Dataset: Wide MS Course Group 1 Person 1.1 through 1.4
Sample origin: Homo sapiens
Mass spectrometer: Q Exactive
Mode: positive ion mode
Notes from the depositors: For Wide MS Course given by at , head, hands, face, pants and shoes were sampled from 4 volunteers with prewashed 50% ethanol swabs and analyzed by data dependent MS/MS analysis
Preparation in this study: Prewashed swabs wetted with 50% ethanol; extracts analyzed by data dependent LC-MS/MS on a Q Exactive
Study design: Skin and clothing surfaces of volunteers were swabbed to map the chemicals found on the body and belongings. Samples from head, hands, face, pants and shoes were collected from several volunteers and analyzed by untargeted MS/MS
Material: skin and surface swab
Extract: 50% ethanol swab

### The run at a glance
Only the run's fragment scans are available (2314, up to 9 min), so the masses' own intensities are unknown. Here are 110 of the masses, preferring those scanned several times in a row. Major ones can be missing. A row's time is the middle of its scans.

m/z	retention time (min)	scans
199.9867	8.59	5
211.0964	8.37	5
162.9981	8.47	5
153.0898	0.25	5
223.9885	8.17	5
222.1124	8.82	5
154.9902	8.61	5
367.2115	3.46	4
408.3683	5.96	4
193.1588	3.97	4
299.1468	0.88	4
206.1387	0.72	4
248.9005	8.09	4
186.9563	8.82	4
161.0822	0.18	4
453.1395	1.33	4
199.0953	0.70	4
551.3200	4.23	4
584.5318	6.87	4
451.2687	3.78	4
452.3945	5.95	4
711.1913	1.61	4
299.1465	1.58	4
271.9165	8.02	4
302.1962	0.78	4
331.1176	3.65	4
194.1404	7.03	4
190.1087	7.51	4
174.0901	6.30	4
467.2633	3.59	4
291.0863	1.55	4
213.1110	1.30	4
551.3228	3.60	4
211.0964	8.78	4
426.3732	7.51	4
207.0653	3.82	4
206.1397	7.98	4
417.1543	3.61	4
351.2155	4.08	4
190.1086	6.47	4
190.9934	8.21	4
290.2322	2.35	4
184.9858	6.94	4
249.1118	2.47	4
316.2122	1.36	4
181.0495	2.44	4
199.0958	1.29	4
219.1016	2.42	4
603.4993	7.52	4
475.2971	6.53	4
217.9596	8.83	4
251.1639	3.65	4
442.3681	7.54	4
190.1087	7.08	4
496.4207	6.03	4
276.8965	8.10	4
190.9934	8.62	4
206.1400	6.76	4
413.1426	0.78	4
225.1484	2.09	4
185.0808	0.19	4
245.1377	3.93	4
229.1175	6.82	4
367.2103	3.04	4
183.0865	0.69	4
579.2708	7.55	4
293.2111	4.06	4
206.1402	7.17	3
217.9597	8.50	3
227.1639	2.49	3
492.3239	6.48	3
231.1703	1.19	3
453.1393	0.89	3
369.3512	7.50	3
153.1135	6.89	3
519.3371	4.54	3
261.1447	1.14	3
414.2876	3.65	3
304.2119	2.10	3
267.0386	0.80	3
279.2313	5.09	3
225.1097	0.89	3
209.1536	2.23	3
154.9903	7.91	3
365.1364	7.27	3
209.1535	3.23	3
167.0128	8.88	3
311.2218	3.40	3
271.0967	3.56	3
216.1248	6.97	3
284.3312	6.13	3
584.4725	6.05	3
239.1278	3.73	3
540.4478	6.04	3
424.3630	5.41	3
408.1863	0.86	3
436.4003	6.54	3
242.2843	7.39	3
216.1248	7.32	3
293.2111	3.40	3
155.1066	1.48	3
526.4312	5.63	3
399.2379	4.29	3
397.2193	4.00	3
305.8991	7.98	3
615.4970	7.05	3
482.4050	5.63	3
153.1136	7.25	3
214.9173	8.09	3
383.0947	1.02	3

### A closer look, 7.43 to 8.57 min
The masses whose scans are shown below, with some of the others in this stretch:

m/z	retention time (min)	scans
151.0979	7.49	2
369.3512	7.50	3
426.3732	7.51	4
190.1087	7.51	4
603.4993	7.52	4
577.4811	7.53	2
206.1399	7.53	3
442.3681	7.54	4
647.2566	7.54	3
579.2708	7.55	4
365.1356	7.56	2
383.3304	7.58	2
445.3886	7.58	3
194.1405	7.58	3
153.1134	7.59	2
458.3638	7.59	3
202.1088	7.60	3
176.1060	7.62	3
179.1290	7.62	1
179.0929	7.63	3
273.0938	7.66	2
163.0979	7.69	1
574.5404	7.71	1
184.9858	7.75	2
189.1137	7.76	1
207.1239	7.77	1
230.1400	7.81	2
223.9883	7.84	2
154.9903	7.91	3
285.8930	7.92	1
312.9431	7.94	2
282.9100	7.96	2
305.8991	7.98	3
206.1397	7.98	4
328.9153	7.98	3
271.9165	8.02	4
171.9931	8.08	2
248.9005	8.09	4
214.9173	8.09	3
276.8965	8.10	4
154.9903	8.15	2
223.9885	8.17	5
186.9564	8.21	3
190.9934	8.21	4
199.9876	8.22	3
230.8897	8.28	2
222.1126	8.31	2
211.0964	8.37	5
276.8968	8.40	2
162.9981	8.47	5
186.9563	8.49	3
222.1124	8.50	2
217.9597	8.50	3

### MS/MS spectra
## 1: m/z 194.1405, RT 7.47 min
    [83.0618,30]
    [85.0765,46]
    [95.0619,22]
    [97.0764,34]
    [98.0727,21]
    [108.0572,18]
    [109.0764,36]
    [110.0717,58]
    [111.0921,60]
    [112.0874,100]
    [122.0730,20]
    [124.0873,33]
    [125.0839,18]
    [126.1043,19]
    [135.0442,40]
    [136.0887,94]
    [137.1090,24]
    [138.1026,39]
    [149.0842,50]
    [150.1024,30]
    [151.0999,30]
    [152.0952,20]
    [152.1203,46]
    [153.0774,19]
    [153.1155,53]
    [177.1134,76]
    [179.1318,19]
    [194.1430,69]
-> Precursor loses NH3 to 177.1134. Small ions: 150.1024 C8H12N3+, 138.1026 C7H12N3+, 124.0873 C6H10N3+, 112.0874 C5H10N3+, 111.0921 C6H11N2+, 110.0717 C5H8N3+, 109.0764 C6H9N2+, 97.0764 C5H9N2+, 85.0765 C4H9N2+. Often a marker: 110.0717 (histidine immonium); isomers are possible. No confident formula. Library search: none.

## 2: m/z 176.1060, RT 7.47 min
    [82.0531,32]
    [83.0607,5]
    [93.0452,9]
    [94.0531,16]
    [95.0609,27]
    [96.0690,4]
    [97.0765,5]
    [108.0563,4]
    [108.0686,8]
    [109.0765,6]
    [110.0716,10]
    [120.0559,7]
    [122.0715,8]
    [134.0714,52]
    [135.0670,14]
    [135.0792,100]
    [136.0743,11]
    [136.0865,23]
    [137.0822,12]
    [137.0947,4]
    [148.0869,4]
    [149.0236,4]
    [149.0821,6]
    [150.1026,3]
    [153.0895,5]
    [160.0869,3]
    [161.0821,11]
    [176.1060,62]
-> Tentative composition C11H14NO+. A better scan would help confirm this.

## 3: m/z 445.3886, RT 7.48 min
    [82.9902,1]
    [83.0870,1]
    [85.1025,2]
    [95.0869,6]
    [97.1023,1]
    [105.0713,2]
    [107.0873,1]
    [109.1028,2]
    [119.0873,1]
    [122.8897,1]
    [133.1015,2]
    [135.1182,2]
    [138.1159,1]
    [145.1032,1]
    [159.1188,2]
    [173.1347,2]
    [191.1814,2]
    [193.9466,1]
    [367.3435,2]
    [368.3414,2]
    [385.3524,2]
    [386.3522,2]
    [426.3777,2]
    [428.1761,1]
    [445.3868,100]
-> Precursor loses C6H6 to 367.3435. Small ions: 133.1015 C10H13+. No confident formula. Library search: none.

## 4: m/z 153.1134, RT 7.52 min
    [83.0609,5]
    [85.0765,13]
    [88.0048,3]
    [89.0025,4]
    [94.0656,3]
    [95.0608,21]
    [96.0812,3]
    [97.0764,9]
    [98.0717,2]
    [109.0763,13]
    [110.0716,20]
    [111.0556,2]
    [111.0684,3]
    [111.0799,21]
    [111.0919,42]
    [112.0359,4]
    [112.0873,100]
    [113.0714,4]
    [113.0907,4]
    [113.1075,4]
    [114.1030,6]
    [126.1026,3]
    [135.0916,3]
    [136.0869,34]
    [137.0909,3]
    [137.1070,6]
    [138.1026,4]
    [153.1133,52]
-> Ion formula C7H13N4+; adduct and structure open. Estimated probability 1.00.
Assigned peaks:
- m/z 153.1133 C7H13N4+ (precursor)
- m/z 136.0869 C7H10N3+ (NH3 lost)
- m/z 114.1030 C5H12N3+ (C2HN lost)
- m/z 113.1075 C6H13N2+ (CN2 lost)
- m/z 112.0873 C5H10N3+ (C2H3N lost)
- m/z 111.0919 C6H11N2+ (CH2N2 lost)
- m/z 110.0716 C5H8N3+ (C2H5N lost)
- m/z 109.0763 C6H9N2+ (CH4N2 lost)
- m/z 97.0764 C5H9N2+ (C2H4N2 lost)
- m/z 95.0608 C5H7N2+ (C2H6N2 lost)
- m/z 85.0765 C4H9N2+ (C3H4N2 lost)
- m/z 83.0609 C4H7N2+ (C3H6N2 lost)

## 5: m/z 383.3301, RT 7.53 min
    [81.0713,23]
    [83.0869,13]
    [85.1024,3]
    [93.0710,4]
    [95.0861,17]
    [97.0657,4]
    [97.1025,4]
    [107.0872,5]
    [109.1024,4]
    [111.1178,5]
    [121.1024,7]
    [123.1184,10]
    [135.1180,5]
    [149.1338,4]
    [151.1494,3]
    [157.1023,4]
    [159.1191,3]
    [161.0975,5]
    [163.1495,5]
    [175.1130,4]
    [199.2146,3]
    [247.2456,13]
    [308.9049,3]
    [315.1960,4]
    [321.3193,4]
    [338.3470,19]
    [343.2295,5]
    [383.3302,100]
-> Tentative composition C27H43O+.

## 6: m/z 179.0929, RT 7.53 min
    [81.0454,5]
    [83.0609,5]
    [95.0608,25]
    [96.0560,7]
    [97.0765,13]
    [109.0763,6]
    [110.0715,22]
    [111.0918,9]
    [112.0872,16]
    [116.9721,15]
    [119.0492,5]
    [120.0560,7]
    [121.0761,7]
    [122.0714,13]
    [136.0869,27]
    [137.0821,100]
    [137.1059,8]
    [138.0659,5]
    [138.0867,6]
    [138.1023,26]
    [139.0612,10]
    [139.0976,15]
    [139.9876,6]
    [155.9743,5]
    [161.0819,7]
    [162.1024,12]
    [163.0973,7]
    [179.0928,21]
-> Ion formula C8H11N4O+; adduct and structure open. Estimated probability 0.96.
Assigned peaks:
- m/z 179.0928 C8H11N4O+ (precursor)
- m/z 161.0819 C8H9N4+ (H2O lost)
- m/z 139.0612 C5H7N4O+ (C3H4 lost)
- m/z 138.0659 C6H8N3O+ (C2H3N lost)
- m/z 137.0821 C6H9N4+ (C2H2O lost)
- m/z 136.0869 C7H10N3+ (HNCO lost)
- m/z 122.0714 C6H8N3+ (C2H3NO lost)
- m/z 121.0761 C7H9N2+ (CH2N2O lost)
- m/z 120.0560 C6H6N3+ (C2H5NO lost)
- m/z 112.0872 C5H10N3+ (C3HNO lost)
- m/z 111.0918 C6H11N2+ (C2N2O lost)
- m/z 110.0715 C5H8N3+ (C3H3NO lost)
- m/z 109.0763 C6H9N2+ (C2H2N2O lost)
- m/z 97.0765 C5H9N2+ (C3H2N2O lost)
- m/z 96.0560 C4H6N3+ (C4H5NO lost)
- m/z 95.0608 C5H7N2+ (C3H4N2O lost)
- m/z 83.0609 C4H7N2+ (C4H4N2O lost)
- m/z 81.0454 C4H5N2+ (C4H6N2O lost)

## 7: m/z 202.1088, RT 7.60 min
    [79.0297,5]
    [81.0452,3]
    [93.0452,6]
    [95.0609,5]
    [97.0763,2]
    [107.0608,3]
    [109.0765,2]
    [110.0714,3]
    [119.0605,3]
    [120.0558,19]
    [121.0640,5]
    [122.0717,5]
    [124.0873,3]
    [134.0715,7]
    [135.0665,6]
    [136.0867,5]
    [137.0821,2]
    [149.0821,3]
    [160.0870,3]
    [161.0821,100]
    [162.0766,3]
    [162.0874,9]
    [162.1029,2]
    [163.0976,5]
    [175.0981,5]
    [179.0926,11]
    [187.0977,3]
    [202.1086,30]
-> Ion formula C10H12N5+; adduct and structure open. Estimated probability 0.99.
Assigned peaks:
- m/z 202.1086 C10H12N5+ (precursor)
- m/z 175.0981 C9H11N4+ (HCN lost)
- m/z 163.0976 C8H11N4+ (C2HN lost)
- m/z 161.0821 C8H9N4+ (C2H3N lost)
- m/z 136.0867 C7H10N3+ (C3H2N2 lost)
- m/z 135.0665 C6H7N4+ (C4H5N lost)
- m/z 134.0715 C7H8N3+ (C3H4N2 lost)
- m/z 122.0717 C6H8N3+ (C4H4N2 lost)
- m/z 120.0558 C6H6N3+ (C4H6N2 lost)
- m/z 95.0609 C5H7N2+
- m/z 93.0452 C5H5N2+
- m/z 79.0297 C4H3N2+

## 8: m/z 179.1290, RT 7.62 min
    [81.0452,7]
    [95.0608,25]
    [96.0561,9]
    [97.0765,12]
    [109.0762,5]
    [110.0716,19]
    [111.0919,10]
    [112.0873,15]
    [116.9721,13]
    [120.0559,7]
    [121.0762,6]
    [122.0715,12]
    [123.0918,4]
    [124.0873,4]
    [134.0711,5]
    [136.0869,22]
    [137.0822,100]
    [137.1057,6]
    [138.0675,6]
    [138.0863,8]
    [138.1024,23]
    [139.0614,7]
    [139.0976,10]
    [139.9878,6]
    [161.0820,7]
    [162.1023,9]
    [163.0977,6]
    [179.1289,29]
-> Ion formula C9H15N4+; adduct and structure open. Estimated probability 1.00.
Assigned peaks:
- m/z 179.1289 C9H15N4+ (precursor)
- m/z 163.0977 C8H11N4+ (CH4 lost)
- m/z 162.1023 C9H12N3+ (NH3 lost)
- m/z 139.0976 C6H11N4+ (C3H4 lost)
- m/z 138.1024 C7H12N3+ (C2H3N lost)
- m/z 137.0822 C6H9N4+ (C3H6 lost)
- m/z 136.0869 C7H10N3+ (C2H5N lost)
- m/z 134.0711 C7H8N3+ (C2H7N lost)
- m/z 124.0873 C6H10N3+ (C3H5N lost)
- m/z 123.0918 C7H11N2+ (C2H4N2 lost)
- m/z 122.0715 C6H8N3+ (C3H7N lost)
- m/z 121.0762 C7H9N2+ (C2H6N2 lost)
- m/z 120.0559 C6H6N3+ (C3H9N lost)
- m/z 112.0873 C5H10N3+ (C4H5N lost)
- m/z 111.0919 C6H11N2+ (C3H4N2 lost)
- m/z 110.0716 C5H8N3+ (C4H7N lost)
- m/z 109.0762 C6H9N2+ (C3H6N2 lost)
- m/z 97.0765 C5H9N2+ (C4H6N2 lost)
- m/z 96.0561 C4H6N3+ (C5H9N lost)
- m/z 95.0608 C5H7N2+ (C4H8N2 lost)
- m/z 81.0452 C4H5N2+ (C5H10N2 lost)

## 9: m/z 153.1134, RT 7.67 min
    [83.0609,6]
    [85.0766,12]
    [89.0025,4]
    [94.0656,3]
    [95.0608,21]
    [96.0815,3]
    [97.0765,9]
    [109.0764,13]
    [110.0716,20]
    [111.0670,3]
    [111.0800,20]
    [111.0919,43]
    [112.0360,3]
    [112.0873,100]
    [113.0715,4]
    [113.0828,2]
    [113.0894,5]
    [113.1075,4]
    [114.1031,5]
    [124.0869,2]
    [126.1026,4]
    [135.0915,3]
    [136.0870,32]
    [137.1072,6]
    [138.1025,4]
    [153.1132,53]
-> Ion formula C7H13N4+; adduct and structure open. Estimated probability 1.00.
Assigned peaks:
- m/z 153.1132 C7H13N4+ (precursor)
- m/z 136.0870 C7H10N3+ (NH3 lost)
- m/z 114.1031 C5H12N3+ (C2HN lost)
- m/z 113.1075 C6H13N2+ (CN2 lost)
- m/z 112.0873 C5H10N3+ (C2H3N lost)
- m/z 111.0919 C6H11N2+ (CH2N2 lost)
- m/z 110.0716 C5H8N3+ (C2H5N lost)
- m/z 109.0764 C6H9N2+ (CH4N2 lost)
- m/z 97.0765 C5H9N2+ (C2H4N2 lost)
- m/z 95.0608 C5H7N2+ (C2H6N2 lost)
- m/z 85.0766 C4H9N2+ (C3H4N2 lost)
- m/z 83.0609 C4H7N2+ (C3H6N2 lost)

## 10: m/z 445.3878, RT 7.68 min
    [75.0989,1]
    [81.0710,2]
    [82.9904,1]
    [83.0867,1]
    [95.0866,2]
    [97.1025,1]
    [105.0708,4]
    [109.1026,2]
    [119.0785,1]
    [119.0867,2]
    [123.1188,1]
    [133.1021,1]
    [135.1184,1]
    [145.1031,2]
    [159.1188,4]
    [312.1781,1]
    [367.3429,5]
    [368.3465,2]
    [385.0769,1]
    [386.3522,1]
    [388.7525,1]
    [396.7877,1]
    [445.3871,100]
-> Precursor loses C6H6 to 367.3429. Small ions: 133.1021 C10H13+. No confident formula. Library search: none.

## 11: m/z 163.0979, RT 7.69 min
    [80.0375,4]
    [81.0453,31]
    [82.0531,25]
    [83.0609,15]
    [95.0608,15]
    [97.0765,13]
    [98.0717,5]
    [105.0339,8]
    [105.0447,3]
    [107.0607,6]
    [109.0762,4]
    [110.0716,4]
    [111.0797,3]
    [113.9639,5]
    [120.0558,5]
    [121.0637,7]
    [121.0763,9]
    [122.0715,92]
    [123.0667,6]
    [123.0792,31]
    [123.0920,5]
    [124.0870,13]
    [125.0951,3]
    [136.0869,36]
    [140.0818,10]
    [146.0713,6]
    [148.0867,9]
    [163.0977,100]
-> Ion formula C8H11N4+; adduct and structure open. Estimated probability 1.00.
Assigned peaks:
- m/z 163.0977 C8H11N4+ (precursor)
- m/z 146.0713 C8H8N3+ (NH3 lost)
- m/z 136.0869 C7H10N3+ (HCN lost)
- m/z 124.0870 C6H10N3+ (C2HN lost)
- m/z 123.0920 C7H11N2+ (CN2 lost)
- m/z 123.0792 C6H9N3+•
- m/z 123.0667 C5H7N4+ (C3H4 lost)
- m/z 122.0715 C6H8N3+ (C2H3N lost)
- m/z 121.0763 C7H9N2+ (CH2N2 lost)
- m/z 120.0558 C6H6N3+ (C2H5N lost)
- m/z 109.0762 C6H9N2+ (C2H2N2 lost)
- m/z 107.0607 C6H7N2+ (C2H4N2 lost)
- m/z 98.0717 C4H8N3+ (C4H3N lost)
- m/z 97.0765 C5H9N2+ (C3H2N2 lost)
- m/z 95.0608 C5H7N2+ (C3H4N2 lost)
- m/z 83.0609 C4H7N2+ (C4H4N2 lost)
- m/z 81.0453 C4H5N2+ (C4H6N2 lost)

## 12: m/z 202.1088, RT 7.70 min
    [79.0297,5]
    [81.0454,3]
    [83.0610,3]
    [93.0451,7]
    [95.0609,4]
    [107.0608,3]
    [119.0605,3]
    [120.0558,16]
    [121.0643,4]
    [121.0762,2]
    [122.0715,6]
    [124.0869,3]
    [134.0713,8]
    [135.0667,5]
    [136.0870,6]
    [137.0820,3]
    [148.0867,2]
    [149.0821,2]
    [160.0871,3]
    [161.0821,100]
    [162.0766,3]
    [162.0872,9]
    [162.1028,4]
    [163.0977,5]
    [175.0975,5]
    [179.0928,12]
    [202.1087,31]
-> Ion formula C10H12N5+; adduct and structure open. Estimated probability 0.99.
Assigned peaks:
- m/z 202.1087 C10H12N5+ (precursor)
- m/z 175.0975 C9H11N4+ (HCN lost)
- m/z 163.0977 C8H11N4+ (C2HN lost)
- m/z 161.0821 C8H9N4+ (C2H3N lost)
- m/z 136.0870 C7H10N3+ (C3H2N2 lost)
- m/z 135.0667 C6H7N4+ (C4H5N lost)
- m/z 134.0713 C7H8N3+ (C3H4N2 lost)
- m/z 122.0715 C6H8N3+ (C4H4N2 lost)
- m/z 120.0558 C6H6N3+ (C4H6N2 lost)
- m/z 95.0609 C5H7N2+
- m/z 93.0451 C5H5N2+
- m/z 79.0297 C4H3N2+

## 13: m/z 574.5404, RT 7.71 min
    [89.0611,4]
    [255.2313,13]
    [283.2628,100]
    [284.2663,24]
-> Tentative formulas, best first: C34H72NO5+ 0.67. If right, neutral C34H68O5, [M+NH4]+. Under C34H72NO5+: assigned product ions: 283.2628 C18H35O2+, 255.2313 C16H31O2+. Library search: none.

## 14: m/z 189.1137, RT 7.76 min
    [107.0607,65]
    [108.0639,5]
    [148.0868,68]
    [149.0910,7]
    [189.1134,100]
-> Ion formula C10H13N4+; adduct and structure open. Estimated probability 0.99.
Assigned peaks:
- m/z 189.1134 C10H13N4+ (precursor)
- m/z 148.0868 C8H10N3+ (C2H3N lost)
- m/z 107.0607 C6H7N2+ (C4H6N2 lost)

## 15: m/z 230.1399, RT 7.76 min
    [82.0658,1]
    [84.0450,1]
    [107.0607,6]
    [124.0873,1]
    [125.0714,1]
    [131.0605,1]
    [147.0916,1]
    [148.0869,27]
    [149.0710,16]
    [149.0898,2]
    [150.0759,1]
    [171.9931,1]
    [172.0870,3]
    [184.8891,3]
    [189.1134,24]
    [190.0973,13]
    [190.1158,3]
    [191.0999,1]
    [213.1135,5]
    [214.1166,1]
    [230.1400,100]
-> Ion formula C12H16N5+; adduct and structure open. Estimated probability 0.94.
Assigned peaks:
- m/z 230.1400 C12H16N5+ (precursor)
- m/z 213.1135 C12H13N4+ (NH3 lost)
- m/z 189.1134 C10H13N4+ (C2H3N lost)
- m/z 172.0870 C10H10N3+ (C2H6N2 lost)
- m/z 148.0869 C8H10N3+ (C4H6N2 lost)
- m/z 124.0873 C6H10N3+
- m/z 107.0607 C6H7N2+

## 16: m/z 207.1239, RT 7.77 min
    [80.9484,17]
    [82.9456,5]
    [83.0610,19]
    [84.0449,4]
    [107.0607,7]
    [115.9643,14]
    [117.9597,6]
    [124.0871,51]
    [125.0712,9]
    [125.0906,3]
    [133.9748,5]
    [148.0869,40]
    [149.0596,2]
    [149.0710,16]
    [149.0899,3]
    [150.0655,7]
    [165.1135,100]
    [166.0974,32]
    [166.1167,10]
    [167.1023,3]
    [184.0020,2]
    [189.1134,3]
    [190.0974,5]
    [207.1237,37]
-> Ion formula C10H15N4O+; adduct and structure open. Estimated probability 1.00.
Assigned peaks:
- m/z 207.1237 C10H15N4O+ (precursor)
- m/z 190.0974 C10H12N3O+ (NH3 lost)
- m/z 166.0974 C8H12N3O+ (C2H3N lost)
- m/z 165.1135 C8H13N4+ (C2H2O lost)
- m/z 150.0655 C7H8N3O+ (C3H7N lost)
- m/z 149.0710 C8H9N2O+ (C2H6N2 lost)
- m/z 148.0869 C8H10N3+ (C2H5NO lost)
- m/z 125.0712 C6H9N2O+ (C4H6N2 lost)
- m/z 124.0871 C6H10N3+ (C4H5NO lost)
- m/z 107.0607 C6H7N2+
- m/z 84.0449 C4H6NO+
- m/z 83.0610 C4H7N2+

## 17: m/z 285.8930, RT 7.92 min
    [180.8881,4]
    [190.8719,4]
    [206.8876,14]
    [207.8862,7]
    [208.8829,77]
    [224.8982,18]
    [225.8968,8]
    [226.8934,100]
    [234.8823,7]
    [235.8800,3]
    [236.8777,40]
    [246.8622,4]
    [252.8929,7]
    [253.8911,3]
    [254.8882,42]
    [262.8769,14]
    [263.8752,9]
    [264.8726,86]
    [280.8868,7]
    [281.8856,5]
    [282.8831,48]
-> Likely inorganic or metal-containing ion. Estimated probability 0.80.

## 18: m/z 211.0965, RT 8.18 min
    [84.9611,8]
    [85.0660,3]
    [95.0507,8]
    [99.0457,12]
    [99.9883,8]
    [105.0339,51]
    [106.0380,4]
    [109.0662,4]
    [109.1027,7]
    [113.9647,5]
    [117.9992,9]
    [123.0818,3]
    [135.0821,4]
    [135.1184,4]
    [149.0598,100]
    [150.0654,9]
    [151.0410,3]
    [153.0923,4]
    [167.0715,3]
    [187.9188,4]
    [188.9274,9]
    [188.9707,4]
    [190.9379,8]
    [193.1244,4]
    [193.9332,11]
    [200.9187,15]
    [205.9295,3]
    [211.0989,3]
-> C11H15O4+; most likely C11H14O4 as [M+H]+. No structure assigned. Estimated probability 0.99. Class: Benzene and substituted derivatives.
Structure candidates for C11H14O4 [M+H]+, most likely first:
- 0.56 2-(2-Hydroxyethoxy)ethyl benzoate, O=C(OCCOCCO)c1ccccc1
- 0.44 none of these
Assigned peaks:
- m/z 211.0989 C11H15O4+ (precursor)
- m/z 149.0598 C9H9O2+ (C2H6O2 lost)
- m/z 105.0339 C7H5O+

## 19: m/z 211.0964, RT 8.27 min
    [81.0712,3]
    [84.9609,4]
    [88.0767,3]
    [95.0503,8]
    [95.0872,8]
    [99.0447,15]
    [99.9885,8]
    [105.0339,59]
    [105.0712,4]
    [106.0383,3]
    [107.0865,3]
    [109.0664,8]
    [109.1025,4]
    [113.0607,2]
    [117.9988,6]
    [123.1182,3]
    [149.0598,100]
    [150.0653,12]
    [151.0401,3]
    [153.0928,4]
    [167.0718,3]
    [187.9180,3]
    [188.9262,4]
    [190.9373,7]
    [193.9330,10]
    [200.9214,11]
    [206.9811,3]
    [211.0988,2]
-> C11H15O4+; most likely C11H14O4 as [M+H]+. No structure assigned. Estimated probability 0.99.
Structure candidates for C11H14O4 [M+H]+, most likely first:
- 0.56 2-(2-Hydroxyethoxy)ethyl benzoate, O=C(OCCOCCO)c1ccccc1
- 0.44 none of these
Assigned peaks:
- m/z 211.0988 C11H15O4+ (precursor)
- m/z 149.0598 C9H9O2+ (C2H6O2 lost)
- m/z 105.0339 C7H5O+
- m/z 99.0447 C5H7O2+

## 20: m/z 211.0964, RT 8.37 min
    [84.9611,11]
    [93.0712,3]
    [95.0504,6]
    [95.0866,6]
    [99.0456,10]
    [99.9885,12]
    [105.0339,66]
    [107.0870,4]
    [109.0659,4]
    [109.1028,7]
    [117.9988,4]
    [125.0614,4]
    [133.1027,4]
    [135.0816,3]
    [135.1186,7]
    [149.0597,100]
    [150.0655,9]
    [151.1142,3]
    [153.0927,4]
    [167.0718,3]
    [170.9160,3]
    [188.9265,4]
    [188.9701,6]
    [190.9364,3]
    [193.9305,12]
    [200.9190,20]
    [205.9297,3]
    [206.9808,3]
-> C11H15O4+; most likely C11H14O4 as [M+H]+. No structure assigned. Estimated probability 1.00. Class: Benzene and substituted derivatives.
Structure candidates for C11H14O4 [M+H]+, most likely first:
- 0.56 2-(2-Hydroxyethoxy)ethyl benzoate, O=C(OCCOCCO)c1ccccc1
- 0.44 none of these
Assigned peaks:
- m/z 149.0597 C9H9O2+ (C2H6O2 lost)
- m/z 109.0659 C7H9O+
- m/z 105.0339 C7H5O+
- m/z 95.0866 C7H11+

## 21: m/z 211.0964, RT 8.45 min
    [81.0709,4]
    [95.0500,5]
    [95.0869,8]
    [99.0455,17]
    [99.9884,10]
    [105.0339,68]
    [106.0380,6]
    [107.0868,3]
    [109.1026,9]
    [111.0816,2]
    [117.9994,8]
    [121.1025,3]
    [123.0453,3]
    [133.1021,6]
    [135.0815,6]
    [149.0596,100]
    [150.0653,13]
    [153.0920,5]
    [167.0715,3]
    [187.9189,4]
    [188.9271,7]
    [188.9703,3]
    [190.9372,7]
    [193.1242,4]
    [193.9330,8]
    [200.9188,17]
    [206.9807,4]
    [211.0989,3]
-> C11H15O4+; most likely C11H14O4 as [M+H]+. No structure assigned. Estimated probability 1.00.
Structure candidates for C11H14O4 [M+H]+, most likely first:
- 0.56 2-(2-Hydroxyethoxy)ethyl benzoate, O=C(OCCOCCO)c1ccccc1
- 0.44 none of these
Assigned peaks:
- m/z 211.0989 C11H15O4+ (precursor)
- m/z 153.0920 C9H13O2+ (C2H2O2 lost)
- m/z 149.0596 C9H9O2+ (C2H6O2 lost)
- m/z 135.0815 C9H11O+ (C2H4O3 lost)
- m/z 133.1021 C10H13+ (CH2O4 lost)
- m/z 105.0339 C7H5O+
- m/z 95.0500 C6H7O+

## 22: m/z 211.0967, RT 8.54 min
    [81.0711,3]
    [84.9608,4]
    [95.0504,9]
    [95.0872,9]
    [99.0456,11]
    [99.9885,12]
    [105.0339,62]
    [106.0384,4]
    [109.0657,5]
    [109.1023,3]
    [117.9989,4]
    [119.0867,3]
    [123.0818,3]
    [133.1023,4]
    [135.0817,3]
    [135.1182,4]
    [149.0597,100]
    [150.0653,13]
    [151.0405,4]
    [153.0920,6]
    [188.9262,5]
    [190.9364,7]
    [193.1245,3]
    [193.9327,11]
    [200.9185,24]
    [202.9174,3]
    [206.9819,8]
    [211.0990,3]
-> C11H15O4+; most likely C11H14O4 as [M+H]+. No structure assigned. Estimated probability 0.99. Class: Benzene and substituted derivatives.
Structure candidates for C11H14O4 [M+H]+, most likely first:
- 0.56 2-(2-Hydroxyethoxy)ethyl benzoate, O=C(OCCOCCO)c1ccccc1
- 0.44 none of these
Assigned peaks:
- m/z 211.0990 C11H15O4+ (precursor)
- m/z 153.0920 C9H13O2+ (C2H2O2 lost)
- m/z 149.0597 C9H9O2+ (C2H6O2 lost)
- m/z 109.0657 C7H9O+
- m/z 105.0339 C7H5O+

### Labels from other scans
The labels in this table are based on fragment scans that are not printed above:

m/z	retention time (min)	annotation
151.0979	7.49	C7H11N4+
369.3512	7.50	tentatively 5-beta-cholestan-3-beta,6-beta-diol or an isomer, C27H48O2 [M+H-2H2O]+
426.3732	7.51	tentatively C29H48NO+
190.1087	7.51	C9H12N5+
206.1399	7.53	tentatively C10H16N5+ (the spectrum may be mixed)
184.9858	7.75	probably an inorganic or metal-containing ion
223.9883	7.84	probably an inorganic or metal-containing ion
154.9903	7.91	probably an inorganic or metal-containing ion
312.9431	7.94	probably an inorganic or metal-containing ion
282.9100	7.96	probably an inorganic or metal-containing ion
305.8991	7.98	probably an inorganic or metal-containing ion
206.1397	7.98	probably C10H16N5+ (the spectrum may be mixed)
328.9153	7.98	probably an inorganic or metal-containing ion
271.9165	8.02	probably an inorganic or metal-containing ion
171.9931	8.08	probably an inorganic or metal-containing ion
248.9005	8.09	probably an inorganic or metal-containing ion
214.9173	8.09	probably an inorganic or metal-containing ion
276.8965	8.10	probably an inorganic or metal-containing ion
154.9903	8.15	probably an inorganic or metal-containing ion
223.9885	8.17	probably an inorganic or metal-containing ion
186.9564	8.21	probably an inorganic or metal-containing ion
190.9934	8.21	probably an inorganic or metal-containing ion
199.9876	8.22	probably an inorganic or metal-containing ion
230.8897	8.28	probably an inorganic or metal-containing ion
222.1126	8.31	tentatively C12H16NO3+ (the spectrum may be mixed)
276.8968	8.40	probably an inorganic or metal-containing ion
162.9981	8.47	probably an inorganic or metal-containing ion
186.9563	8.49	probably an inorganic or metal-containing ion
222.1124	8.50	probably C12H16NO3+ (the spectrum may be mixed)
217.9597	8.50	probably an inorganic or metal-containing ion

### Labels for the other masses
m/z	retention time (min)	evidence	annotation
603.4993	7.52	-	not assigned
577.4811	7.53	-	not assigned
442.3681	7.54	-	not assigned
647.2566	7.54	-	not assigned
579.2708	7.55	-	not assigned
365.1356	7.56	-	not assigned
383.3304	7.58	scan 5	tentatively C27H43O+
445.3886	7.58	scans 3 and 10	not assigned
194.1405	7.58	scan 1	not assigned
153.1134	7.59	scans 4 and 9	C7H13N4+
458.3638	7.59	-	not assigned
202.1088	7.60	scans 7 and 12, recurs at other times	C10H12N5+ (perhaps background, or a peak's tail)
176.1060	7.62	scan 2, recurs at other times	tentatively C11H14NO+ (perhaps background, or a peak's tail)
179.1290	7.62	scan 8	C9H15N4+
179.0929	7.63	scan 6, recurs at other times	C8H11N4O+ (perhaps background, or a peak's tail)
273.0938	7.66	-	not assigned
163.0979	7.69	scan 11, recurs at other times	C8H11N4+ (perhaps background, or a peak's tail)
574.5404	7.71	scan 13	not assigned
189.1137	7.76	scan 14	C10H13N4+
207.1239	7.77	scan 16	C10H15N4O+
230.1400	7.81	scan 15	C12H16N5+
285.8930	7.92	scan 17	probably an inorganic or metal-containing ion
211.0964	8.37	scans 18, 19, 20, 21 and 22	probably C11H14O4 [M+H]+